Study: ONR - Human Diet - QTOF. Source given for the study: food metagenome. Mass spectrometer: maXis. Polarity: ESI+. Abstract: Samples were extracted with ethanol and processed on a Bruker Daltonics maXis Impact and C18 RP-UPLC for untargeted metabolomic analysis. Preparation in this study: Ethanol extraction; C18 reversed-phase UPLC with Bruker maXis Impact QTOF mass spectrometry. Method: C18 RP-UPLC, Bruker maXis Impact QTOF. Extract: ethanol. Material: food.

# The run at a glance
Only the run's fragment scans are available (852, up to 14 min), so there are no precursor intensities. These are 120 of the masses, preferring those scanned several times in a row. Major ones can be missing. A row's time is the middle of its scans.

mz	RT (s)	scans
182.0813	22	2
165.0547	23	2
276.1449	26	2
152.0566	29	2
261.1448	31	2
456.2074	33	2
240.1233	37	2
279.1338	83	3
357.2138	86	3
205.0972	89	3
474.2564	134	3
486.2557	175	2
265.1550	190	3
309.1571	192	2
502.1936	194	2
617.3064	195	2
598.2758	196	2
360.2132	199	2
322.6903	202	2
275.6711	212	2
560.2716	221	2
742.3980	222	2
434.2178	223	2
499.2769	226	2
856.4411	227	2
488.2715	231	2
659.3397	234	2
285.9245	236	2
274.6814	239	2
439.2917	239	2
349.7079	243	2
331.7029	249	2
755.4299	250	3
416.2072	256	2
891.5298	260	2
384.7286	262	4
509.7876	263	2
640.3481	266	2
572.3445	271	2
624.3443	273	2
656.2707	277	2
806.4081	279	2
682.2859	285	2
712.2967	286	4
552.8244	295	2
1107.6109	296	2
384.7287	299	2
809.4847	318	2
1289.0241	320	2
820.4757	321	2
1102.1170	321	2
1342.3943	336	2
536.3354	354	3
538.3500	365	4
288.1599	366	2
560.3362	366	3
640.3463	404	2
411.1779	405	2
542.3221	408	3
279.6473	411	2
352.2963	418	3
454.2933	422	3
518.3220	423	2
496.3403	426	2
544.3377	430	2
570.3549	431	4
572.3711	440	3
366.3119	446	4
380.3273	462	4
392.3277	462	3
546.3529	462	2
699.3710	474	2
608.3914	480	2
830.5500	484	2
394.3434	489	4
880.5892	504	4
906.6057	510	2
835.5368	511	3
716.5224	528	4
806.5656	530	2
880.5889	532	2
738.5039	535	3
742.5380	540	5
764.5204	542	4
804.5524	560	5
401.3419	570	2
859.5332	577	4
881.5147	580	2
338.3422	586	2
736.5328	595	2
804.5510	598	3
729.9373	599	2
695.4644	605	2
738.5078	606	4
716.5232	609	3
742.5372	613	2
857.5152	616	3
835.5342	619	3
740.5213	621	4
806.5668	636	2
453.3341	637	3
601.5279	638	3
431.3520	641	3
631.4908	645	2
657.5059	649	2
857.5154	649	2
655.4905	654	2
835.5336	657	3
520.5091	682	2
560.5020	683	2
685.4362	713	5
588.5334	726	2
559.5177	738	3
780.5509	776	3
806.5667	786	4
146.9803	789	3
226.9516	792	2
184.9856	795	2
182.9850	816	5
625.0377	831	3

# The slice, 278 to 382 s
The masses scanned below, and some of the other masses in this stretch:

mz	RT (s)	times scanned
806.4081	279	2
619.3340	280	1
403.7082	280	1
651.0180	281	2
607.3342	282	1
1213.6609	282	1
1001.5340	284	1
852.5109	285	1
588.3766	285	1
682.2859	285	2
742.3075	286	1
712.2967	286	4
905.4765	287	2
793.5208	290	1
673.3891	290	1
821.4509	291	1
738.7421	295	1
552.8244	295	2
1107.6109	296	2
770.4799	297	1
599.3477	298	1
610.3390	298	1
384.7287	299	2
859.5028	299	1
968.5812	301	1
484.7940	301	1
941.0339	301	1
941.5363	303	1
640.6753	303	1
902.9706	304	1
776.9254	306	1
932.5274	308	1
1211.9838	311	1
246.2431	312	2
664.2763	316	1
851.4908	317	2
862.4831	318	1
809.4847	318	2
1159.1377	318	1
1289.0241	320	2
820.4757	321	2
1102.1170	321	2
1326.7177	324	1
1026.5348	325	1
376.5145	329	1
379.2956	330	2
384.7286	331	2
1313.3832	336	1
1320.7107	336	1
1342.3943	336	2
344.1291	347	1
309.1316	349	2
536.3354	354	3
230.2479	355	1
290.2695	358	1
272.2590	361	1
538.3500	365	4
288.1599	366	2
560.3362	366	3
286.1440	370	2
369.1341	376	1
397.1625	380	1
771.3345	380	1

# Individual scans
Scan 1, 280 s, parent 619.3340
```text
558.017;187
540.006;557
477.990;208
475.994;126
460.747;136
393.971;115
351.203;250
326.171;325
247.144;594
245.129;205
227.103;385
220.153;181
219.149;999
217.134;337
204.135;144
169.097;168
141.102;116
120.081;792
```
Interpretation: By mass alone: 169.097 C8H13N2O2+, 141.102 C7H13N2O+, 120.081 C8H10N+. Often a marker: 120.081 (phenylalanine immonium); isomers are possible. No confident formula. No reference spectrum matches.

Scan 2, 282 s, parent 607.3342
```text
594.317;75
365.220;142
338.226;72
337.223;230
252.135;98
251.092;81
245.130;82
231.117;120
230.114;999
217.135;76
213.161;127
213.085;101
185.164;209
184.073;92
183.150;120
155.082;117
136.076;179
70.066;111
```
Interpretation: By mass alone: 155.082 C7H11N2O2+, 136.076 C8H10NO+, 70.066 C4H8N+. Often a marker: 136.076 (tyrosine immonium); isomers are possible. No confident formula. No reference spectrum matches.

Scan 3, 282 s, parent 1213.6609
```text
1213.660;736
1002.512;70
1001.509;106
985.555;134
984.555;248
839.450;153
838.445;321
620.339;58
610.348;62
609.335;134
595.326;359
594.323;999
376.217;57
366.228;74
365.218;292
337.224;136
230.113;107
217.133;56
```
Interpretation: Tentative composition C61H89N12O14+.
Peak assignments:
m/z 1213.660 C61H89N12O14+ (precursor)
m/z 337.224 C17H29N4O3+
m/z 230.113 C7H14N6O3+•
m/z 217.133 C13H17N2O+

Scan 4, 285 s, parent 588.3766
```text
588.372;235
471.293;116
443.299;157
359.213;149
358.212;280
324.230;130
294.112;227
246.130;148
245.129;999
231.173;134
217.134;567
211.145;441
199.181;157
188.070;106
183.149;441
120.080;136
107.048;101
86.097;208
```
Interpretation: C31H50N5O6+; most likely C31H49N5O6 as [M+H]+. No structure assigned.
Peak assignments:
m/z 588.372 C31H50N5O6+ (precursor)
m/z 443.299 C22H41N3O6+•
m/z 358.212 C20H28N3O3+
m/z 324.230 C19H32O4+•
m/z 294.112 C18H16NO3+
m/z 245.129 C14H17N2O2+
m/z 231.173 C14H21N3+•
m/z 217.134 C13H17N2O+
m/z 211.145 C11H19N2O2+
m/z 199.181 C11H23N2O+
m/z 188.070 C11H10NO2+
m/z 183.149 C10H19N2O+
m/z 120.080 C8H10N+
m/z 107.048 C5H5N3+•
m/z 86.097 C5H12N+
Ranked candidates for C31H49N5O6 [M+H]+:
CCC(C)C(NC(=O)C(NC(=O)C1CCCN1C(=O)C(N)Cc1ccccc1)C(C)CC)C(=O)NC(C(=O)O)C(C)C, p=15%
CCC(C)C(NC(=O)C1CCCN1C(=O)C(N)Cc1ccccc1)C(=O)NC(CC(C)C)C(=O)NC(C(=O)O)C(C)C, p=4%
not listed, p=81%

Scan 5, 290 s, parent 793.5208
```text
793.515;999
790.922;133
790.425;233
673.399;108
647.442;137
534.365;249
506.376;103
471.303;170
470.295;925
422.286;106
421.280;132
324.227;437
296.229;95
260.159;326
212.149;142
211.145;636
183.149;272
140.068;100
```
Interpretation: Tentative composition C39H69N8O9+.
Peak assignments:
m/z 793.515 C39H69N8O9+ (precursor)
m/z 647.442 C38H57N5O4+•
m/z 296.229 C11H30N5O4+
m/z 211.145 C11H19N2O2+
m/z 183.149 C10H19N2O+

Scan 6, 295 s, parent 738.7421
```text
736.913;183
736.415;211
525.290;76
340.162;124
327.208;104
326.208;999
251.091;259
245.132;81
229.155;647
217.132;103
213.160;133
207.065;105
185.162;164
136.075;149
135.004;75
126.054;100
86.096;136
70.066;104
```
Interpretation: By mass alone: 136.075 C8H10NO+, 86.096 C5H12N+, 70.066 C4H8N+. No confident formula. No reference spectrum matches.

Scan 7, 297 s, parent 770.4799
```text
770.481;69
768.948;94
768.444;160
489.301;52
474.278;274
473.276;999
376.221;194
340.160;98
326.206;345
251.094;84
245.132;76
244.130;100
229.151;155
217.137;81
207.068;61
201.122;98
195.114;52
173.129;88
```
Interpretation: C40H64N7O8+; most likely C40H63N7O8 as [M+H]+. No structure assigned. A better scan would help confirm this.
Peak assignments:
m/z 770.481 C40H64N7O8+ (precursor)
m/z 489.301 C32H41O4+
m/z 473.276 C25H37N4O5+
m/z 245.132 C19H17+
m/z 173.129 C8H17N2O2+
Ranked candidates for C40H63N7O8 [M+H]+:
CC(C)CC(NC(=O)C(Cc1ccccc1)NC(=O)C1CCCN1C(=O)C1CCCN1C(=O)C(NC(=O)C(NC(=O)C(N)C(C)C)C(C)C)C(C)C)C(=O)O (in silico), p=13%
not listed, p=87%

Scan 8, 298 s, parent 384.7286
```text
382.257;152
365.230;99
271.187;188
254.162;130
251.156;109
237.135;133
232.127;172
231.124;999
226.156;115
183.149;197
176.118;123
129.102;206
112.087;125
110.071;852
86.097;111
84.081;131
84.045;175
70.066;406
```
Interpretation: By mass alone: 129.102 C6H13N2O+, 112.087 C5H10N3+, 110.071 C5H8N3+, 84.081 C5H10N+, 84.045 C4H6NO+, 70.066 C4H8N+. Often a marker: 110.071 (histidine immonium), 84.045 (glutamate or glutamine fragment), 70.066 (proline immonium); isomers are possible. No confident formula. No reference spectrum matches.

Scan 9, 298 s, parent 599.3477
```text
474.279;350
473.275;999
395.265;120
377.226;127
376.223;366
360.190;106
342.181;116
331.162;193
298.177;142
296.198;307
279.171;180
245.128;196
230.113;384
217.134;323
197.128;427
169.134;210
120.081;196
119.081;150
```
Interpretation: By mass alone: 169.134 C9H17N2O+, 120.081 C8H10N+, 119.081 C4H11N2O2+. Often a marker: 120.081 (phenylalanine immonium); isomers are possible. No confident formula. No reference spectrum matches.

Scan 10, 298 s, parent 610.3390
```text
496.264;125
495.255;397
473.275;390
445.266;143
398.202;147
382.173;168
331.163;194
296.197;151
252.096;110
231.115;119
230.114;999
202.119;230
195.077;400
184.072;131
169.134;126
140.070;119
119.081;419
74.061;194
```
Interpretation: By mass alone: 169.134 C9H17N2O+. No confident formula. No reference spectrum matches.

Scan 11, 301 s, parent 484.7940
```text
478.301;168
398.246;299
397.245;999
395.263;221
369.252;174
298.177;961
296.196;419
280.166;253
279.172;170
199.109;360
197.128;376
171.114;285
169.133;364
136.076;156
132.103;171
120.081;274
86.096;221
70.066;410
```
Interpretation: By mass alone: 136.076 C8H10NO+, 120.081 C8H10N+, 86.096 C5H12N+, 70.066 C4H8N+. Often a marker: 136.076 (tyrosine immonium), 120.081 (phenylalanine immonium), 86.096 (leucine or isoleucine immonium); isomers are possible. No confident formula. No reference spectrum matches.

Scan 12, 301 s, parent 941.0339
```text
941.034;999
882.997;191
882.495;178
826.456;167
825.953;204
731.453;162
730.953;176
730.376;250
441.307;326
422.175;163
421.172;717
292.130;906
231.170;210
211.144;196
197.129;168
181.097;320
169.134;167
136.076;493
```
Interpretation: By mass alone: 169.134 C9H17N2O+, 136.076 C8H10NO+. Often a marker: 136.076 (tyrosine immonium); isomers are possible. No confident formula. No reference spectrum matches.

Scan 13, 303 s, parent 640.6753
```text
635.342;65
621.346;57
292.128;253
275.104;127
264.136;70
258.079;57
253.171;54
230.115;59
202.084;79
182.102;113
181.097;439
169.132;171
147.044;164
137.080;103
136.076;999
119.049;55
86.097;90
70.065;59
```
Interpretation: By mass alone: 136.076 C8H10NO+, 86.097 C5H12N+, 70.065 C4H8N+. Often a marker: 136.076 (tyrosine immonium); isomers are possible. No confident formula. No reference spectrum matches.

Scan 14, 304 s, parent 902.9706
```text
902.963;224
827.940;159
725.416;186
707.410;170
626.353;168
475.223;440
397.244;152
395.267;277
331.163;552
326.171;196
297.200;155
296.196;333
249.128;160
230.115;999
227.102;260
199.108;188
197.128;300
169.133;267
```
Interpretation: Neutral losses: C2H5NO2 to 827.940. By mass alone: 169.133 C9H17N2O+. No confident formula. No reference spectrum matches.

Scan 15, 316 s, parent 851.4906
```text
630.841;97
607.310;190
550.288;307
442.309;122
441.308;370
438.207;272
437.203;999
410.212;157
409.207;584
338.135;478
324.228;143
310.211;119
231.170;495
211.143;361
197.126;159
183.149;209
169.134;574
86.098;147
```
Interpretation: By mass alone: 169.134 C9H17N2O+. No confident formula. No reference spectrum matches.

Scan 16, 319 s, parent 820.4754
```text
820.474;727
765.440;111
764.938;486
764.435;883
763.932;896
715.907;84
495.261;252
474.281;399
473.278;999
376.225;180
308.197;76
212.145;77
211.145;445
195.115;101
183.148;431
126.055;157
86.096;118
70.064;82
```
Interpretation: By mass alone: 126.055 C6H8NO2+, 86.096 C5H12N+. No confident formula. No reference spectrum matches.

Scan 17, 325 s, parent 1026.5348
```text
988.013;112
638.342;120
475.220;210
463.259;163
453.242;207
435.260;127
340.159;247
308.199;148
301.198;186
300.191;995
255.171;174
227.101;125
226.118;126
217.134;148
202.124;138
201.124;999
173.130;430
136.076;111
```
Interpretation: By mass alone: 136.076 C8H10NO+. No confident formula. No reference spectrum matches.

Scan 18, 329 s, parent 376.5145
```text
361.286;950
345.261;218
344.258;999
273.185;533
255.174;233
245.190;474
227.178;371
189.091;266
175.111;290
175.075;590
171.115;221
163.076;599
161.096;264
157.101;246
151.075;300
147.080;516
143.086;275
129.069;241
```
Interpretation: By mass alone: 157.101 C12H13+, 143.086 C11H11+. No confident formula. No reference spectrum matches.

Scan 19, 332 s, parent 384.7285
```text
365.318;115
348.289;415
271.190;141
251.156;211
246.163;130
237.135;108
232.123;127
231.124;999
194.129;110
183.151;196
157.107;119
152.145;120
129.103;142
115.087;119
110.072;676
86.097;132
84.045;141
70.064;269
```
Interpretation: By mass alone: 115.087 C5H11N2O+, 110.072 C5H8N3+, 86.097 C5H12N+. Often a marker: 110.072 (histidine immonium); isomers are possible. No confident formula. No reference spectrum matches.

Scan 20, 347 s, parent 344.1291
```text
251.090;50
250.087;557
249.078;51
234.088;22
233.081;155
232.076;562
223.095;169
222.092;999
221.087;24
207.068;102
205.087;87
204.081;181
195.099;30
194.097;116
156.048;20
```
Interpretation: C22H18NO3+; most likely C22H17NO3 as [M+H]+. No structure assigned.
Peak assignments:
m/z 250.087 C16H12NO2+ (C6H6O lost)
m/z 232.076 C16H10NO+
m/z 222.092 C15H12NO+
m/z 207.068 C14H9NO+•
m/z 204.081 C15H10N+
m/z 194.097 C14H12N+

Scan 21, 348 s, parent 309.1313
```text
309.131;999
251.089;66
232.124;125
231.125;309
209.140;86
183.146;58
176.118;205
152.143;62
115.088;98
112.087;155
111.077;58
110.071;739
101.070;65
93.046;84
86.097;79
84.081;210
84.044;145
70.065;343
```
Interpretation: By mass alone: 112.087 C5H10N3+, 110.071 C5H8N3+, 84.081 C5H10N+, 84.044 C4H6NO+, 70.065 C4H8N+. Often a marker: 110.071 (histidine immonium), 84.081 (lysine or pipecolate immonium), 84.044 (glutamate or glutamine fragment); isomers are possible. No confident formula. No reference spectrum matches.

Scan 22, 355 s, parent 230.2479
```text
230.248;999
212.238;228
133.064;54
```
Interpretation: C14H32NO+; most likely C14H31NO as [M+H]+. No structure assigned. A better scan would help confirm this.
Peak assignments:
m/z 230.248 C14H32NO+ (precursor)
m/z 212.238 C14H30N+ (H2O lost)

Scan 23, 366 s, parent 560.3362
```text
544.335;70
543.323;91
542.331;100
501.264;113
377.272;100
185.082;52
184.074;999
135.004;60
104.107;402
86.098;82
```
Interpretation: C28H51NO8P+; most likely C28H50NO8P as [M+H]+. No structure assigned.
Peak assignments:
m/z 377.272 C26H35NO+•
m/z 185.082 C9H13O4+
m/z 184.074 C5H15NO4P+
m/z 104.107 C5H14NO+

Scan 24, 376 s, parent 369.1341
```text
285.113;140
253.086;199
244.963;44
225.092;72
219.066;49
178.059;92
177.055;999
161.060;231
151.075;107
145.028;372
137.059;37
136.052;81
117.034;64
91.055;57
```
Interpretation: Neutral formula C21H20O6 ([M+H]+); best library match curcumin, SMILES O(C)c1cc(C=CC(=O)CC(=O)C=Cc2ccc(O)c(OC)c2)ccc1O. Ambiguous: COc1cc(C=CC(=O)C=C(O)C=Cc2ccc(O)c(OC)c2)ccc1O fits too.
Peak assignments:
m/z 285.113 C17H17O4+ (C4H4O2 lost)
m/z 253.086 C16H13O3+
m/z 225.092 C15H13O2+
m/z 219.066 C12H11O4+
m/z 177.055 C10H9O3+
m/z 161.060 C10H9O2+
m/z 151.075 C9H11O2+
m/z 145.028 C9H5O2+
m/z 137.059 C8H9O2+
m/z 117.034 C8H5O+

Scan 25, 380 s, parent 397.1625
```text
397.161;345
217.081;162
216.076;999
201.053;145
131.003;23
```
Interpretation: [M+Na]+ of C21H26O6, probably C=CCc1cc(OC)c(OC(C)C(O)c2ccc(O)c(OC)c2)c(OC)c1.
Peak assignments:
m/z 397.161 C21H26NaO6+ (precursor)
m/z 216.076 C11H13NaO3+•
m/z 201.053 C10H10NaO3+
Ranked candidates for C21H26O6 [M+Na]+:
C=CCc1cc(OC)c(OC(C)C(O)c2ccc(O)c(OC)c2)c(OC)c1, p=78%
not listed, p=22%

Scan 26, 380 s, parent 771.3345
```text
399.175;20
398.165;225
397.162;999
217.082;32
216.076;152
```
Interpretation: Comes out with scan 25, and the two masses fit one molecule, C21H26O6, as [M+Na]+ there and [2M+Na]+ here. So this ion is probably C42H52NaO12+.
Peak assignments:
m/z 397.162 C21H26NaO6+
m/z 216.076 C11H13NaO3+•

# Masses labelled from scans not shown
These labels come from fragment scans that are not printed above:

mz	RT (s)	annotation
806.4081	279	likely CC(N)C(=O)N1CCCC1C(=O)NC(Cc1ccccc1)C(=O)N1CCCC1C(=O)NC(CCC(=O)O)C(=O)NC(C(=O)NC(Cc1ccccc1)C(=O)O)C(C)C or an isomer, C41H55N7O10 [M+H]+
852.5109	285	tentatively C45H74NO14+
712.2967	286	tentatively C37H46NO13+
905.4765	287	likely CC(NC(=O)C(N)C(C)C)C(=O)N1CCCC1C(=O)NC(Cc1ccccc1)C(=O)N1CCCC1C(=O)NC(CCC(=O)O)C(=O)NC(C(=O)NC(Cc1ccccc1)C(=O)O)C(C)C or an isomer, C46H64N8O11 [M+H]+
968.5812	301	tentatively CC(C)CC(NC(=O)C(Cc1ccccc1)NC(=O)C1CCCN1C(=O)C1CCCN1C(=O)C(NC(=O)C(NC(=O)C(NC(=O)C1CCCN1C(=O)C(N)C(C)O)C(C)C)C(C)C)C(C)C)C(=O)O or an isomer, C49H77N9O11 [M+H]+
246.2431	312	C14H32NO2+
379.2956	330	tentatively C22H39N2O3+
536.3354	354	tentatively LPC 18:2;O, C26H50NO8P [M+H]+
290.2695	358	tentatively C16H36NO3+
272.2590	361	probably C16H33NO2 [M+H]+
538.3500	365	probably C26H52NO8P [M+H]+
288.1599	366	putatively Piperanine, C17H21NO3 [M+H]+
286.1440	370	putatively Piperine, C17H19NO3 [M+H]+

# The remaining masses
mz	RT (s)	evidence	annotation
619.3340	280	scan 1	unknown
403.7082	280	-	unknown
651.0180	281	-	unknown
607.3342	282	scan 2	unknown
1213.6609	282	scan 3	tentatively C61H89N12O14+
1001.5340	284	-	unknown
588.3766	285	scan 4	probably C31H49N5O6 [M+H]+
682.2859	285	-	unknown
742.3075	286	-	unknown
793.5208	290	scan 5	tentatively C39H69N8O9+
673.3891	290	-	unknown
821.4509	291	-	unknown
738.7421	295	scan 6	unknown
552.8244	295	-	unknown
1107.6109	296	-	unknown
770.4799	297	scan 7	probably C40H63N7O8 [M+H]+
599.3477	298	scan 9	unknown
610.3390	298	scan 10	unknown
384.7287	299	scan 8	unknown
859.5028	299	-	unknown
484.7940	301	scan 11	unknown
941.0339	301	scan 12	unknown
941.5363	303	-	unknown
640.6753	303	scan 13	unknown
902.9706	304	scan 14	unknown
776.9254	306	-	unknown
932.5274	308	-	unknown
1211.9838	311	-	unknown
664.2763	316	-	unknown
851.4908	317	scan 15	unknown
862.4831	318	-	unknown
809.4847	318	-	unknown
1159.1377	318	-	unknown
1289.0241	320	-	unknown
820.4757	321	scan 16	unknown
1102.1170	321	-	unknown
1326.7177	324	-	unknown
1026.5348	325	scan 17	unknown
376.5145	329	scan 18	unknown
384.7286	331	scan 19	unknown
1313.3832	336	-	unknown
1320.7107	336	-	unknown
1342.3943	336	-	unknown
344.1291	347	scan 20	probably C22H17NO3 [M+H]+
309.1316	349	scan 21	unknown
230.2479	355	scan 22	probably C14H31NO [M+H]+
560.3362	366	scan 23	probably C28H50NO8P [M+H]+
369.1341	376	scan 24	putatively curcumin or an isomer, C21H20O6 [M+H]+
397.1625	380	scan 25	likely C=CCc1cc(OC)c(OC(C)C(O)c2ccc(O)c(OC)c2)c(OC)c1, C21H26O6 [M+Na]+
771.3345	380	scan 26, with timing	probably [2M+Na]+ of the molecule that gives 397.1625 (C21H26O6)

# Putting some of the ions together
- At 380 s, 2 masses probably come from one molecule, likely C=CCc1cc(OC)c(OC(C)C(O)c2ccc(O)c(OC)c2)c(OC)c1 (C21H26O6): 397.1625 [M+Na]+ and 771.3345 [2M+Na]+.